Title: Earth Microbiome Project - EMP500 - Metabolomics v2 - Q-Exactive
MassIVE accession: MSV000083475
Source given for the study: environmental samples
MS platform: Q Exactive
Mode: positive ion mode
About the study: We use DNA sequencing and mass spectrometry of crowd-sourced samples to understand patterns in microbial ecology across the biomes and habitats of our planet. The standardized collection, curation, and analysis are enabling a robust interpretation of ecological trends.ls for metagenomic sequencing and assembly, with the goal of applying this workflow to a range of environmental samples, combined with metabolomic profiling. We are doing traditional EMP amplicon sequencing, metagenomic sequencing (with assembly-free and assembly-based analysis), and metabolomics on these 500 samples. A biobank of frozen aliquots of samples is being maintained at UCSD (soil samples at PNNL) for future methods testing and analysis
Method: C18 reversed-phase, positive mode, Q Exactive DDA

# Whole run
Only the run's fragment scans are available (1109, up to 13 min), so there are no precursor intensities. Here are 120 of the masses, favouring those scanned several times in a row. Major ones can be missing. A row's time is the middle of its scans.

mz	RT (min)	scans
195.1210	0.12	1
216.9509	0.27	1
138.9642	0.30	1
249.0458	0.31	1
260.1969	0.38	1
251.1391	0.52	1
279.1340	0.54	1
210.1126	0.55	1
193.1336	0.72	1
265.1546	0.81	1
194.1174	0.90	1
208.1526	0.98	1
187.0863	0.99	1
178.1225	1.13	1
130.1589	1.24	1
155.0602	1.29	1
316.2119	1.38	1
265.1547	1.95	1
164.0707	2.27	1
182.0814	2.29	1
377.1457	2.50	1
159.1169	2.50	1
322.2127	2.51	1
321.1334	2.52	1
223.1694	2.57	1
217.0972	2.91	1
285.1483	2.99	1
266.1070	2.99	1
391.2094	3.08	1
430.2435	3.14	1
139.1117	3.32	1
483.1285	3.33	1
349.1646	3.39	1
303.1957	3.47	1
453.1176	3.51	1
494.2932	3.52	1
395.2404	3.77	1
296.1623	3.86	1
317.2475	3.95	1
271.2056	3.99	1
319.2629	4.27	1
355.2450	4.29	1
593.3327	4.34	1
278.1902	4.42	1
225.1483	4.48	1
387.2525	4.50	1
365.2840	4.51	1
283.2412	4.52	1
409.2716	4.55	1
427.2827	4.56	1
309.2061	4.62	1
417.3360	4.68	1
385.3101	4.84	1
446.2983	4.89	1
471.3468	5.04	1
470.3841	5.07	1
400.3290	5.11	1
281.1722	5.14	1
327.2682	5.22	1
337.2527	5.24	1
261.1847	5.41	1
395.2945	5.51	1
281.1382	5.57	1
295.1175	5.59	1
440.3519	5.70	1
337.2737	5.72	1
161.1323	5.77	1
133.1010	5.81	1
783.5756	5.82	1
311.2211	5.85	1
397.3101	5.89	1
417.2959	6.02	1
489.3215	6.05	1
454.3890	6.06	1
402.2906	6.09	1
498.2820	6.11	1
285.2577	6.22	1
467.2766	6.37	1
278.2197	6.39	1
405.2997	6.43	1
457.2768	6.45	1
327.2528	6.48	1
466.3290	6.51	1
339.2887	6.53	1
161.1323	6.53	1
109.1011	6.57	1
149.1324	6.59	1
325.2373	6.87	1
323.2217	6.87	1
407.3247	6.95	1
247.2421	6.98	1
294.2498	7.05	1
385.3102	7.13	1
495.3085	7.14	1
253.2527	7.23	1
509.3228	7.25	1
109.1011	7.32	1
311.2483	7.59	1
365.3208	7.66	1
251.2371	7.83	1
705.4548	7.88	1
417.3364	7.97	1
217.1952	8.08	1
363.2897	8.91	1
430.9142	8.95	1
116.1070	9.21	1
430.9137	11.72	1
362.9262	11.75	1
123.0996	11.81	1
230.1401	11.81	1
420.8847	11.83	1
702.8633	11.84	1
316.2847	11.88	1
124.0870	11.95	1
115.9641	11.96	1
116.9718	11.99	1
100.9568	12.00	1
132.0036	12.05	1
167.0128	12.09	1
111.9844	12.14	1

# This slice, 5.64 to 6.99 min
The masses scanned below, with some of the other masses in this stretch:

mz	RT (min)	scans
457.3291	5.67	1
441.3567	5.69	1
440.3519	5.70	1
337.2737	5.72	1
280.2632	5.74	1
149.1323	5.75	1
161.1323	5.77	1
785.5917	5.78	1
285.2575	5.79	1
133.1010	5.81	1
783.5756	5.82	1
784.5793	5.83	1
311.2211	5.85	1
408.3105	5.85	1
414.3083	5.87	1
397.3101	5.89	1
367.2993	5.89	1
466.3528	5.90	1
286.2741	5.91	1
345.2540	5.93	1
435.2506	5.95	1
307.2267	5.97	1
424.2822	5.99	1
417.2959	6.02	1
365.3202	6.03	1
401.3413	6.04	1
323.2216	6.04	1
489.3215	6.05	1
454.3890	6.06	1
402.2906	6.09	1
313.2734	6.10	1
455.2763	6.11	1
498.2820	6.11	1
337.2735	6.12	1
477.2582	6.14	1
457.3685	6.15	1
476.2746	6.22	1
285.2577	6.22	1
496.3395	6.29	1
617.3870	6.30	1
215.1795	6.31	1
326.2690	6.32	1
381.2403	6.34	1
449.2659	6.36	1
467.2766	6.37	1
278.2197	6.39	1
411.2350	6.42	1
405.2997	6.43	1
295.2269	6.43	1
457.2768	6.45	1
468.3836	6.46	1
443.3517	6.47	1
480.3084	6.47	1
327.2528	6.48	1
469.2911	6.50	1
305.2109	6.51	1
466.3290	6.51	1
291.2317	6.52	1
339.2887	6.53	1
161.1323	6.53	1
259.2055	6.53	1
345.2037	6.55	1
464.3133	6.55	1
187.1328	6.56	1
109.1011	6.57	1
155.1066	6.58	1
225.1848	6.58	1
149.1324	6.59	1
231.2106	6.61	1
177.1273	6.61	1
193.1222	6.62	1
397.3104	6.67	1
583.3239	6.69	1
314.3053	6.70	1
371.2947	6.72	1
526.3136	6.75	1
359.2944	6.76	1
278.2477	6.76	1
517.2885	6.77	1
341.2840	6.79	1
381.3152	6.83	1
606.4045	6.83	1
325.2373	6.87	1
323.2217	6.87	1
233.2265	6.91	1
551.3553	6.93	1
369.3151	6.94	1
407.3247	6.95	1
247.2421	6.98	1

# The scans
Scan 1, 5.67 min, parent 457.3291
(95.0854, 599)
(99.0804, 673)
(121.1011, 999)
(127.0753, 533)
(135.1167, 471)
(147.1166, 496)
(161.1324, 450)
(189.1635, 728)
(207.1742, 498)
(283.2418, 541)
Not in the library, but it fragments like 2a-Acetoxy-3,22-stictandione (CC(=O)OC1CC2(C)C(CCC3(C)C2CCC2C4(C)CCC(C)(C)C(=O)C4CCC23C)C(C)(C)C1=O) offset by -42.0470 = -C3H6. That gives C29H44O4 ([M+H]+). The formula is firmer than the structure.
Fragment ions:
  95.0854 C7H11+
  99.0804 C6H11O+
  135.1167 C10H15+
  147.1166 C11H15+
  161.1324 C12H17+
  189.1635 C14H21+
  207.1742 C14H23O+

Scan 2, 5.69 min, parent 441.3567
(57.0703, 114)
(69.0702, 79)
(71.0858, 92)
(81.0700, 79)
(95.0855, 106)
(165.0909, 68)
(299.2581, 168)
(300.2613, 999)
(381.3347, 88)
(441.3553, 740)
Low-mass fragments fit 95.0855 C7H11+, 81.0700 C6H9+, 71.0858 C5H11+, 69.0702 C5H9+, 57.0703 C4H9+.

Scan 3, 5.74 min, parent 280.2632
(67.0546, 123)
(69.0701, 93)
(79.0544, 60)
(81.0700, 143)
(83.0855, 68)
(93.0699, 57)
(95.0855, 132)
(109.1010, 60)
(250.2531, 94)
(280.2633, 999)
Ion formula C18H34NO+; adduct and structure open. (p = 0.99).
Fragment ions:
  67.0546 C5H7+
  69.0701 C5H9+
  79.0544 C6H7+
  81.0700 C6H9+
  83.0855 C6H11+
  93.0699 C7H9+
  95.0855 C7H11+
  109.1010 C8H13+
  250.2531 C17H32N+ loss of CH2O
  280.2633 C18H34NO+ precursor

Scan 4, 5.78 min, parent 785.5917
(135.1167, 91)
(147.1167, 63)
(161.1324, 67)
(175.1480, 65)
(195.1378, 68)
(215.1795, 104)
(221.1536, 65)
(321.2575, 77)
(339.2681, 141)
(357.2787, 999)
Ion formula C48H81O8+; adduct and structure open. (p = 1.00).
Fragment ions:
  135.1167 C10H15+
  147.1167 C11H15+
  161.1324 C12H17+
  175.1480 C13H19+
  195.1378 C12H19O2+
  215.1795 C16H23+
  221.1536 C14H21O2+
  321.2575 C24H33+
  339.2681 C24H35O+
  357.2787 C24H37O2+

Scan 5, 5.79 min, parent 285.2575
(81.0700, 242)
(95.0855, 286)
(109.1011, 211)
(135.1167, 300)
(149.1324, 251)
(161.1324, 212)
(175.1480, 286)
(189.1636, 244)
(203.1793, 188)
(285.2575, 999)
Ion formula C21H33+; adduct and structure open. (p = 0.99).
Structure candidates, most likely first:
  24% pregnanediol, CC(O)C1CCC2C3CCC4CC(O)CCC4(C)C3CCC12C as [M+H-2H2O]+
  7% C=C1CCC(=CC=C2CCCC3(C)C(C)CCC23)CC1C as [M+H]+
  4% CC=C1CCC2C3CCC4CC(O)CCC4(C)C3CCC12C as [M+H-H2O]+
  4% CCC1=CC=C2C3CCC4CCCCC4(C)C3CCC12C as [M+H]+
  61% something else
Fragment ions:
  81.0700 C6H9+
  95.0855 C7H11+
  109.1011 C8H13+
  135.1167 C10H15+
  149.1324 C11H17+
  161.1324 C12H17+
  175.1480 C13H19+
  189.1636 C14H21+ loss of C7H12
  203.1793 C15H23+ loss of C6H10
  285.2575 C21H33+ precursor

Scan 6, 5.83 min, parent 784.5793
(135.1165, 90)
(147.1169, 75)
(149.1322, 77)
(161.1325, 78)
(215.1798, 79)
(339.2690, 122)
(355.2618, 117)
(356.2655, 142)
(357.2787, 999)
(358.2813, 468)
Best ion formula, uncertain: C48H79O8+. The selected precursor is its M+1 isotope peak. (p = 0.70)

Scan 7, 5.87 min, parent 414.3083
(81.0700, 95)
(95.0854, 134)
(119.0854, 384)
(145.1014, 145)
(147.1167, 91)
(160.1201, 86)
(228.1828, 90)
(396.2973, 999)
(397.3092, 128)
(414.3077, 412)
Ion formula C27H41O3+; adduct and structure open. The selected precursor is its M+1 isotope peak.

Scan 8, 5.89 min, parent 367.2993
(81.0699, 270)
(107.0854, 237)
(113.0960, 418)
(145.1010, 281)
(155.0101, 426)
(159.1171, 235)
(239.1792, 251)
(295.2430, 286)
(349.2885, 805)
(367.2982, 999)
Ion formula C26H39O+; adduct and structure open. (p = 1.00).
Structure candidates for C26H42O3 [M+H-2H2O]+, most likely first:
  10% CCC(=O)CCC(C)C1CCC2C3C=CC4CC(O)CCC4(C)C3CC(O)C12C (in silico)
  90% something else
Fragment ions:
  81.0699 C6H9+
  107.0854 C8H11+
  113.0960 C7H13O+
  145.1010 C11H13+
  159.1171 C12H15+
  239.1792 C18H23+
  295.2430 C22H31+ loss of C4H8O
  349.2885 C26H37+ loss of H2O
  367.2982 C26H39O+ precursor

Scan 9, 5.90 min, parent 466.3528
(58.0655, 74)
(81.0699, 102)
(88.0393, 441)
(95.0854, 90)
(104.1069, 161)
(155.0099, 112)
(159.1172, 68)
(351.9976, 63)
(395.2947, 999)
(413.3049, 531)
Ion formula C27H48NO5+; adduct and structure open. (p = 0.98).
Fragment ions:
  81.0699 C6H9+
  95.0854 C7H11+
  159.1172 C12H15+
  395.2947 C27H39O2+
  413.3049 C27H41O3+ loss of 2 H2O + NH3

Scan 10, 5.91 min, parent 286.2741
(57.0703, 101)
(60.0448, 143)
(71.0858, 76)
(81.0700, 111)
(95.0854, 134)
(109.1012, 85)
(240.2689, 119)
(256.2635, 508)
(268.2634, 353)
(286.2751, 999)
Ion formula C17H36NO2+; adduct and structure open. (p = 1.00).
Fragment ions:
  57.0703 C4H9+
  60.0448 C2H6NO+
  71.0858 C5H11+
  81.0700 C6H9+
  95.0854 C7H11+
  109.1012 C8H13+
  240.2689 C16H34N+ loss of CH2O2
  256.2635 C16H34NO+ loss of CH2O
  268.2634 C17H34NO+ loss of H2O
  286.2751 C17H36NO2+ precursor

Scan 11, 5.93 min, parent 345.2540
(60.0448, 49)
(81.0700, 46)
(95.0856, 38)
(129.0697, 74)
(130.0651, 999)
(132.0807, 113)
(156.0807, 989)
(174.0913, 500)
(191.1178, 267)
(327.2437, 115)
Likely formula C21H32N2O2 ([M+H]+, ion C21H33N2O2+). (p = 0.98).
Structure candidates for C21H32N2O2 [M+H]+, most likely first:
  21% CCCCCCCCCC(=O)NC(CO)Cc1c[nH]c2ccccc12 (in silico)
  79% something else
Fragment ions:
  60.0448 C2H6NO+
  81.0700 C6H9+
  129.0697 C10H9+
  130.0651 C9H8N+
  132.0807 C9H10N+
  156.0807 C11H10N+
  174.0913 C11H12NO+
  191.1178 C11H15N2O+
  327.2437 C21H31N2O+ loss of H2O

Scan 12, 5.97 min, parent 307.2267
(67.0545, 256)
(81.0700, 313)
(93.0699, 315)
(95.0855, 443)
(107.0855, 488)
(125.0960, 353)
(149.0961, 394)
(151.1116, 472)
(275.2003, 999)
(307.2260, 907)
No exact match. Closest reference: FA 18:3;O2 ([M+H-H2O]+ 293.2111), shifted by +14.0157 (+CH2). Ion formula C19H31O3+. Most simply one more CH2 (methylated form or homolog), position undetermined. The scaffold is a hypothesis.
Fragment ions:
  67.0545 C5H7+
  81.0700 C6H9+
  93.0699 C7H9+
  95.0855 C7H11+
  107.0855 C8H11+
  125.0960 C8H13O+
  149.0961 C10H13O+
  151.1116 C10H15O+
  275.2003 C18H27O2+ loss of CH4O
  307.2260 C19H31O3+ precursor

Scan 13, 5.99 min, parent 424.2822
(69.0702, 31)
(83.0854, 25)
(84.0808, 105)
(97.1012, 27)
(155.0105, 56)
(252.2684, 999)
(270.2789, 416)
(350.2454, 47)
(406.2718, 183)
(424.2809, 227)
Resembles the [M+H]+ spectrum of LPE O-16:1 (m/z 438.2979); the precursor differs by -CH2. Formula C20H42NO6P, [M+H]+. Suggests one CH2 fewer (demethylated form or lower homolog).
Fragment ions:
  69.0702 C5H9+
  83.0854 C6H11+
  84.0808 C5H10N+
  97.1012 C7H13+
  155.0105 C3H8O5P+
  252.2684 C17H34N+
  270.2789 C17H36NO+
  350.2454 C17H37NO4P+ loss of C3H6O2
  406.2718 C20H41NO5P+ loss of H2O
  424.2809 C20H43NO6P+ precursor

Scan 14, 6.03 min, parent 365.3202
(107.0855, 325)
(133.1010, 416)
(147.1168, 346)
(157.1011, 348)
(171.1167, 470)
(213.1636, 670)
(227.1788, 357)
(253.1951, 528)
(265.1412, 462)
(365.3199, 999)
Best ion formula, uncertain: C27H41+. (p = 0.53).
Fragment ions:
  107.0855 C8H11+
  133.1010 C10H13+
  147.1168 C11H15+
  157.1011 C12H13+
  171.1167 C13H15+
  213.1636 C16H21+
  227.1788 C17H23+
  253.1951 C19H25+
  365.3199 C27H41+ precursor

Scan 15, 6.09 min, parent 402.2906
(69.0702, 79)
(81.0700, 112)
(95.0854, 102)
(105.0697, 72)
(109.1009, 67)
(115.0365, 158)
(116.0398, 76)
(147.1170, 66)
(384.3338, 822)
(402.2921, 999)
Best ion formula, uncertain: C20H42NaO6+. The selected precursor is its M+1 isotope peak.

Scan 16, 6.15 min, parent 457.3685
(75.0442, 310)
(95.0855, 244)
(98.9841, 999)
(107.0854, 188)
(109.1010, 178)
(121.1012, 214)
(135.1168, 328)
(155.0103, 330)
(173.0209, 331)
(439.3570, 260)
Ion formula C30H49O3+; adduct and structure open. (p = 1.00).
Structure candidates for C30H48O3 [M+H]+, most likely first:
  9% Katonic acid, CC1(C(=O)O)CCC2(C)CCC3(C)C(=CCC4C5(C)CCC(O)C(C)(C)C5CCC43C)C2C1
  5% Glycyrrhetol, CC1(CO)CCC2(C)CCC3(C)C(=CC(=O)C4C5(C)CCC(O)C(C)(C)C5CCC43C)C2C1
  86% something else
Fragment ions:
  75.0442 C3H7O2+
  95.0855 C7H11+
  107.0854 C8H11+
  109.1010 C8H13+
  135.1168 C10H15+
  439.3570 C30H47O2+ loss of H2O

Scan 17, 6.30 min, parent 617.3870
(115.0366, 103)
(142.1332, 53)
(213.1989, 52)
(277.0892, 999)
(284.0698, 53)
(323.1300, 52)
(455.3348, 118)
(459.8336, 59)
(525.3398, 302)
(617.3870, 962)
Best ion formula, uncertain: C30H58NaO11+. (p = 0.58).
Fragment ions:
  115.0366 C3H8NaO3+
  277.0892 C9H18NaO8+
  323.1300 C11H24NaO9+
  455.3348 C24H48NaO6+
  525.3398 C27H50NaO8+ loss of C3H8O3
  617.3870 C30H58NaO11+ precursor

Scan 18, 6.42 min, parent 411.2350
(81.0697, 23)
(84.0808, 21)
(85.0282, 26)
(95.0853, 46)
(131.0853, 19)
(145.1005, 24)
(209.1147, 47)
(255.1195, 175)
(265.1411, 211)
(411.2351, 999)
Best ion formula, uncertain: C20H36NaO7+. (p = 0.81).
Fragment ions:
  81.0697 C6H9+
  85.0282 C4H5O2+
  95.0853 C7H11+
  131.0853 C10H11+
  145.1005 C11H13+
  209.1147 C10H18NaO3+
  255.1195 C11H20NaO5+
  265.1411 C13H22NaO4+
  411.2351 C20H36NaO7+ precursor

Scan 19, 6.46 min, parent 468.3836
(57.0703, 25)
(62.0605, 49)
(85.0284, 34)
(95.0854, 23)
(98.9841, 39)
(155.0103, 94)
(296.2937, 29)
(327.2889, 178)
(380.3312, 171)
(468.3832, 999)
Low-mass fragments fit 95.0854 C7H11+, 85.0284 C4H5O2+, 62.0605 C2H8NO+, 57.0703 C4H9+.

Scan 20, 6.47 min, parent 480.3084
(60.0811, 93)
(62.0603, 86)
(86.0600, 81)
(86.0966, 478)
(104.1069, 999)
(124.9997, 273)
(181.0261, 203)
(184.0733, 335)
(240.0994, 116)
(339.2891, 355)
Ion formula C23H47NO7P+; adduct and structure open. (p = 1.00).
Fragment ions:
  60.0811 C3H10N+
  62.0603 C2H8NO+
  86.0600 C4H8NO+
  86.0966 C5H12N+
  104.1069 C5H14NO+
  124.9997 C2H6O4P+
  181.0261 C5H10O5P+
  184.0733 C5H15NO4P+
  240.0994 C8H19NO5P+
  339.2891 C21H39O3+

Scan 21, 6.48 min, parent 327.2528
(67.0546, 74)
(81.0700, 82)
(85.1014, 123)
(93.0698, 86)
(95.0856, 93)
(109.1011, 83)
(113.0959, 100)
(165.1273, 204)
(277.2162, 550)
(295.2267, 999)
Likely formula C19H34O4 ([M+H]+, ion C19H35O4+). (p = 0.98). Likely class: Fatty Acyls.
Structure candidates for C19H34O4 [M+H]+, most likely first:
  22% methyl 9,12-dioxooctadecanoate, CCCCCCC(=O)CCC(=O)CCCCCCCC(=O)OC
  3% methyl 8,11-dioxooctadecanoate, CCCCCCCC(=O)CCC(=O)CCCCCCC(=O)OC
  75% something else
Fragment ions:
  67.0546 C5H7+
  81.0700 C6H9+
  85.1014 C6H13+
  93.0698 C7H9+
  95.0856 C7H11+
  109.1011 C8H13+
  113.0959 C7H13O+
  165.1273 C11H17O+
  277.2162 C18H29O2+
  295.2267 C18H31O3+ loss of CH4O

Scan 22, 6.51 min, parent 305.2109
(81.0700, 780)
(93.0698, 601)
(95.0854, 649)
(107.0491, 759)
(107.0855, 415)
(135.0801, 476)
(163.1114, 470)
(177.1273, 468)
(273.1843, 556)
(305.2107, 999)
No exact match. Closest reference: FA 18:3;O2 ([M+H-H2O]+ 293.2111), shifted by +12.0000 (+C). Ion formula C19H29O3+. The scaffold is a hypothesis.
Fragment ions:
  81.0700 C6H9+
  93.0698 C7H9+
  95.0854 C7H11+
  107.0491 C7H7O+
  107.0855 C8H11+
  135.0801 C9H11O+
  163.1114 C11H15O+
  177.1273 C12H17O+
  305.2107 C19H29O3+ precursor

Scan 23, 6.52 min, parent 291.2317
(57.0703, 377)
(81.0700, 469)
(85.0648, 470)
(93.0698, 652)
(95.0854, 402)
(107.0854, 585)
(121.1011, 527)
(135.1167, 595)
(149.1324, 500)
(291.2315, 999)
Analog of FA 18:4 ethyl ester; mass difference -14.0157, -CH2. So [M+H]+ of C19H30O2. Probably one CH2 fewer (demethylated form or lower homolog); the site is not known. The scaffold is a hypothesis.
Fragment ions:
  57.0703 C4H9+
  81.0700 C6H9+
  85.0648 C5H9O+
  93.0698 C7H9+
  95.0854 C7H11+
  107.0854 C8H11+
  135.1167 C10H15+
  149.1324 C11H17+
  291.2315 C19H31O2+ precursor

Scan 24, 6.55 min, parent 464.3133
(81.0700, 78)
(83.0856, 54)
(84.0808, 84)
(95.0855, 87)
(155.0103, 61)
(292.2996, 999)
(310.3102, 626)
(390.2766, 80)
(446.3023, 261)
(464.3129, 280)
Likely formula C23H46NO6P ([M+H]+, ion C23H47NO6P+). (p = 0.97). Likely class: Glycerophospholipids.
Structure candidates for C23H46NO6P [M+H]+, most likely first:
  13% CCCCCC=CCC=CCCCCCCCCNCCOP(=O)(O)OCC(O)CO (in silico)
  87% something else
Fragment ions:
  81.0700 C6H9+
  83.0856 C6H11+
  84.0808 C5H10N+
  95.0855 C7H11+
  155.0103 C3H8O5P+
  292.2996 C20H38N+
  310.3102 C20H40NO+
  390.2766 C20H41NO4P+ loss of C3H6O2
  446.3023 C23H45NO5P+ loss of H2O
  464.3129 C23H47NO6P+ precursor

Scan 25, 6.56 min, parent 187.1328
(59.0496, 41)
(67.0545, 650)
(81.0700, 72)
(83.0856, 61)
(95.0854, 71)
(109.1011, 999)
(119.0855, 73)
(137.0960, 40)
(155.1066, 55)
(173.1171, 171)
Ion formula C10H19O3+; adduct and structure open. (p = 1.00).
Fragment ions:
  59.0496 C3H7O+
  67.0545 C5H7+
  81.0700 C6H9+
  83.0856 C6H11+
  95.0854 C7H11+ loss of C3H8O3
  109.1011 C8H13+ loss of C2H6O3
  119.0855 C9H11+
  137.0960 C9H13O+
  155.1066 C9H15O2+ loss of CH4O
  173.1171 C9H17O3+ loss of CH2

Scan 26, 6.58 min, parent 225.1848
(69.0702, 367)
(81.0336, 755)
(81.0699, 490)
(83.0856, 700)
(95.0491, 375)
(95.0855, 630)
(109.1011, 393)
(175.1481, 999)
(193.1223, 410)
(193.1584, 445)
Ion formula C14H25O2+; adduct and structure open. (p = 0.98).
Fragment ions:
  69.0702 C5H9+
  81.0336 C5H5O+
  81.0699 C6H9+
  83.0856 C6H11+
  95.0491 C6H7O+
  95.0855 C7H11+
  109.1011 C8H13+
  175.1481 C13H19+
  193.1584 C13H21O+ loss of CH4O

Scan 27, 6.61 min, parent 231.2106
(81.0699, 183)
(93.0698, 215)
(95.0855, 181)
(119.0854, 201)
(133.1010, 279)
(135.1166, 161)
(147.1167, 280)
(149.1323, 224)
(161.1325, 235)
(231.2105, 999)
Ion formula C17H27+; adduct and structure open. (p = 1.00).
Fragment ions:
  81.0699 C6H9+
  93.0698 C7H9+
  95.0855 C7H11+
  119.0854 C9H11+
  133.1010 C10H13+ loss of C7H14
  135.1166 C10H15+ loss of C7H12
  147.1167 C11H15+ loss of C6H12
  149.1323 C11H17+ loss of C6H10
  161.1325 C12H17+ loss of C5H10
  231.2105 C17H27+ precursor

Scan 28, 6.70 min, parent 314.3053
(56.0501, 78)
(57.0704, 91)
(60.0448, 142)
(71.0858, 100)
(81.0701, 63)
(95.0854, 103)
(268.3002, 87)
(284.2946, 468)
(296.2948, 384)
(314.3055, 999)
Ion formula C19H40NO2+; adduct and structure open. (p = 1.00).
Structure candidates for C19H39NO2 [M+H]+, most likely first:
  10% 2-amino-1-hydroxynonadecan-3-one, CCCCCCCCCCCCCCCCC(=O)C(N)CO
  90% something else
Fragment ions:
  56.0501 C3H6N+
  57.0704 C4H9+
  60.0448 C2H6NO+
  71.0858 C5H11+
  81.0701 C6H9+
  95.0854 C7H11+
  268.3002 C18H38N+ loss of CH2O2
  284.2946 C18H38NO+ loss of CH2O
  296.2948 C19H38NO+ loss of H2O
  314.3055 C19H40NO2+ precursor

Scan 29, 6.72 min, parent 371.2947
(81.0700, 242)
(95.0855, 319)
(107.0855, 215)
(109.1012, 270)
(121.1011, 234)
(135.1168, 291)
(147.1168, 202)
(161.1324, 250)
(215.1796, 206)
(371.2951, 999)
Likely Methyl Deoxycholate, COC(=O)CCC(C)C1CCC2C3CCC4CC(O)CCC4(C)C3CC(O)C12C or a close isomer (C25H42O4, [M+H-2H2O]+). (p = 0.84).
Structure candidates, most likely first:
  48% Methyl Deoxycholate, COC(=O)CCC(C)C1CCC2C3CCC4CC(O)CCC4(C)C3CC(O)C12C as [M+H-2H2O]+
  6% COC(=O)CCC(C)C1CCC2C3C(O)CC4CC(O)CCC4(C)C3CCC12C as [M+H-2H2O]+
  5% COC(=O)CCC(C)C1CCC2C3CCC4C=CCCC4(C)C3CC(O)C12C as [M+H-H2O]+
  5% COC(=O)CCC(C)C1CCC2C3CCC4CC(O)CCC4(C)C3C(O)CC12C as [M+H-2H2O]+
  3% CC(CCC(=O)O)C1(C)CCC2C3C(O)CC4CC(O)CCC4(C)C3CCC21C as [M+H-2H2O]+
  33% something else
Fragment ions:
  81.0700 C6H9+
  95.0855 C7H11+
  107.0855 C8H11+
  109.1012 C8H13+
  135.1168 C10H15+
  147.1168 C11H15+
  161.1324 C12H17+
  215.1796 C16H23+
  371.2951 C25H39O2+ precursor

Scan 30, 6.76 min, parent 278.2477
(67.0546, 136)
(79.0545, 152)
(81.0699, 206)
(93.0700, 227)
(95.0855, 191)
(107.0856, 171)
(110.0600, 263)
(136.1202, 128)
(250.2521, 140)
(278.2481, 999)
Best ion formula, uncertain: C18H32NO+. (p = 0.82).
Fragment ions:
  67.0546 C5H7+
  79.0545 C6H7+
  81.0699 C6H9+
  93.0700 C7H9+
  95.0855 C7H11+
  107.0856 C8H11+
  110.0600 C6H8NO+
  250.2521 C17H32N+ loss of CO
  278.2481 C18H32NO+ precursor

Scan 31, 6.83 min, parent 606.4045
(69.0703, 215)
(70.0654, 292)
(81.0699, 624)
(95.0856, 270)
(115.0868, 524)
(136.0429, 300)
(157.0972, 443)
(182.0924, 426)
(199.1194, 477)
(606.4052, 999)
Likely formula C32H55N5O4S ([M+H]+, ion C32H56N5O4S+). (p = 0.87).
Structure candidates for C32H55N5O4S [M+H]+, most likely first:
  16% COC(=O)C(CSCC=C(C)CCC=C(C)CCC=C(C)CCC=C(C)C)NC(=O)C(CCCN=C(N)N)NC(C)=O (in silico)
  84% something else
Fragment ions:
  69.0703 C5H9+
  70.0654 C4H8N+
  81.0699 C6H9+
  95.0856 C7H11+
  115.0868 C5H11N2O+
  136.0429 C4H10NO2S+
  157.0972 C7H13N2O2+
  182.0924 C8H12N3O2+
  199.1194 C8H15N4O2+
  606.4052 C32H56N5O4S+ precursor

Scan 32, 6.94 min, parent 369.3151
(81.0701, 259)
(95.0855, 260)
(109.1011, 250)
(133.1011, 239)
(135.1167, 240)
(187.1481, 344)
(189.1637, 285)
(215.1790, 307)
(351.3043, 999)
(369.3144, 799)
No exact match. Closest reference: Lithocholic acid, CC(CCC(=O)O)C1CCC2C3CCC4CC(O)CCC4(C)C3CCC12C ([M+H-2H2O]+ 341.2839), shifted by +28.0313 (+C2H4). Ion formula C26H41O+. The formula is firmer than the structure.
Fragment ions:
  81.0701 C6H9+
  95.0855 C7H11+
  109.1011 C8H13+
  133.1011 C10H13+
  135.1167 C10H15+
  187.1481 C14H19+
  189.1637 C14H21+
  215.1790 C16H23+
  351.3043 C26H39+ loss of H2O
  369.3144 C26H41O+ precursor

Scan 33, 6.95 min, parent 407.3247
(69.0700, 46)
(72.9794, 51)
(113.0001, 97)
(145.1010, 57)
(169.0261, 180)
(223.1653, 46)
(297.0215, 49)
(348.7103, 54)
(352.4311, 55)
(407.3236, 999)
Ion formula C22H44N2NaO3+; adduct and structure open. Another ion of the same compound would help confirm this.

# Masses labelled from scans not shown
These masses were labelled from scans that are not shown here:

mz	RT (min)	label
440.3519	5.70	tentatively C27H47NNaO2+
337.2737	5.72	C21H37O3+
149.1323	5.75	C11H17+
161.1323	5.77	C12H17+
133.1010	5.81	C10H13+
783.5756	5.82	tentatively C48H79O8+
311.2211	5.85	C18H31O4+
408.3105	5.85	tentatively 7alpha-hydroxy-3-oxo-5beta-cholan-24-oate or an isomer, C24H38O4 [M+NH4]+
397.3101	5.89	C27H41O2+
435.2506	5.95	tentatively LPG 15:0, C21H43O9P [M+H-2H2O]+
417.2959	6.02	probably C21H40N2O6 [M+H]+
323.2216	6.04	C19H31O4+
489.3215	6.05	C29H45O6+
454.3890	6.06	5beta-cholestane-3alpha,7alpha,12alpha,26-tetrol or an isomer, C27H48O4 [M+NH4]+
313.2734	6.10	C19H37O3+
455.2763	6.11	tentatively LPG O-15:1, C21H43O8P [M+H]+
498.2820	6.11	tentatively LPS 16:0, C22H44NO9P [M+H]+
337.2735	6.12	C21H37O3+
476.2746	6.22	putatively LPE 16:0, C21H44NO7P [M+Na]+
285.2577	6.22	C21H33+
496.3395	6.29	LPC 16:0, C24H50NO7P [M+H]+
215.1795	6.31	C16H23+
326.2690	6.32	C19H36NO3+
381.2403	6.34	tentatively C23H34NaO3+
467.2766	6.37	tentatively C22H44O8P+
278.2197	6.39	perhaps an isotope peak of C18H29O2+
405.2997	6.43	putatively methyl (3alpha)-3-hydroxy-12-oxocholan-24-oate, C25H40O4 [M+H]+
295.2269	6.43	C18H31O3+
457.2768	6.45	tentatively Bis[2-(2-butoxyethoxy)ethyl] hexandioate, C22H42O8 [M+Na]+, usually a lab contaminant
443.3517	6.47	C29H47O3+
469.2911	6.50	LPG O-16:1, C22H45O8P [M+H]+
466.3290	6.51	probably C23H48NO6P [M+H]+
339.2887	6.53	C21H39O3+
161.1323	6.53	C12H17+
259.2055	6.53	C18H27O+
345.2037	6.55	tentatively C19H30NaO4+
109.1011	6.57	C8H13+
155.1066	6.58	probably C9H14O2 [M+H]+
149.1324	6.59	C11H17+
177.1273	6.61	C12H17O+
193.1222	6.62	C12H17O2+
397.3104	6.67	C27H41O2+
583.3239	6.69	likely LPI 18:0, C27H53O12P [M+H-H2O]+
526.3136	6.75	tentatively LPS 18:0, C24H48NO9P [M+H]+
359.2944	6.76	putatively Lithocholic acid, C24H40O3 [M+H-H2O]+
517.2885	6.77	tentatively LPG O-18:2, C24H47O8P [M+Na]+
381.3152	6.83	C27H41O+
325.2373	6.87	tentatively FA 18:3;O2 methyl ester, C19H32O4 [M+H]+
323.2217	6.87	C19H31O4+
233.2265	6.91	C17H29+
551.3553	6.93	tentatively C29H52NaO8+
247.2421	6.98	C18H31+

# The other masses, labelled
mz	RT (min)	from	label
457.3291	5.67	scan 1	probably C29H44O4 [M+H]+
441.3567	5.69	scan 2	unlabelled
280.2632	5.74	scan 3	C18H34NO+
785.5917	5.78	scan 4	C48H81O8+
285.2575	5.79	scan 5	C21H33+
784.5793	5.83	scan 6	perhaps an isotope peak of C48H79O8+
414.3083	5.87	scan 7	perhaps an isotope peak of C27H41O3+
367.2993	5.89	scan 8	C26H39O+
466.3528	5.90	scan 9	C27H48NO5+
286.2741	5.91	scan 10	C17H36NO2+
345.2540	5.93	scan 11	probably C21H32N2O2 [M+H]+
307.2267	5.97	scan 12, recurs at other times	C19H31O3+ (perhaps background, or a peak's tail)
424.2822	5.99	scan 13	probably C20H42NO6P [M+H]+
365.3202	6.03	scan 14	tentatively C27H41+
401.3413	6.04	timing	probably [M+H-2H2O]+ of the molecule that gives 454.3890 (C27H48O4)
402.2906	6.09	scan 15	perhaps an isotope peak of C20H42NaO6+
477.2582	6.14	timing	probably [M+Na]+ of the molecule that gives 455.2763 (tentatively LPG O-15:1)
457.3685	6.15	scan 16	C30H49O3+
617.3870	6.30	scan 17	tentatively C30H58NaO11+
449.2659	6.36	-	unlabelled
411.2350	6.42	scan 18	tentatively C20H36NaO7+
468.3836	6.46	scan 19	unlabelled
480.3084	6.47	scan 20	C23H47NO7P+
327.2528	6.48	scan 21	probably C19H34O4 [M+H]+
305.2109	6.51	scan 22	C19H29O3+
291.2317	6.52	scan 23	probably C19H30O2 [M+H]+
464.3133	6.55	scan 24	probably C23H46NO6P [M+H]+
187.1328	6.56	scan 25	C10H19O3+
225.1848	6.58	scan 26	C14H25O2+
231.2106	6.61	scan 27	C17H27+
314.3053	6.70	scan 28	C19H40NO2+
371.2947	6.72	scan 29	likely Methyl Deoxycholate or an isomer, C25H42O4 [M+H-2H2O]+
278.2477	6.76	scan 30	tentatively C18H32NO+
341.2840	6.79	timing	probably [M+H-2H2O]+ of the molecule that gives 359.2944 (putatively Lithocholic acid)
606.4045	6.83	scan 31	probably C32H55N5O4S [M+H]+
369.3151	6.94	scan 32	C26H41O+
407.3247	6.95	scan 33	probably C22H44N2NaO3+

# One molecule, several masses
- At 6.06 min, 2 masses probably come from one molecule, 5beta-cholestane-3alpha,7alpha,12alpha,26-tetrol or an isomer (C27H48O4): 454.3890 [M+NH4]+ and 401.3413 [M+H-2H2O]+.
- At 6.11 min, 2 masses probably come from one molecule, tentatively LPG O-15:1 (C21H43O8P): 455.2763 [M+H]+ and 477.2582 [M+Na]+.
- At 6.76 min, 2 masses probably come from one molecule, putatively Lithocholic acid (C24H40O3): 359.2944 [M+H-H2O]+ and 341.2840 [M+H-2H2O]+.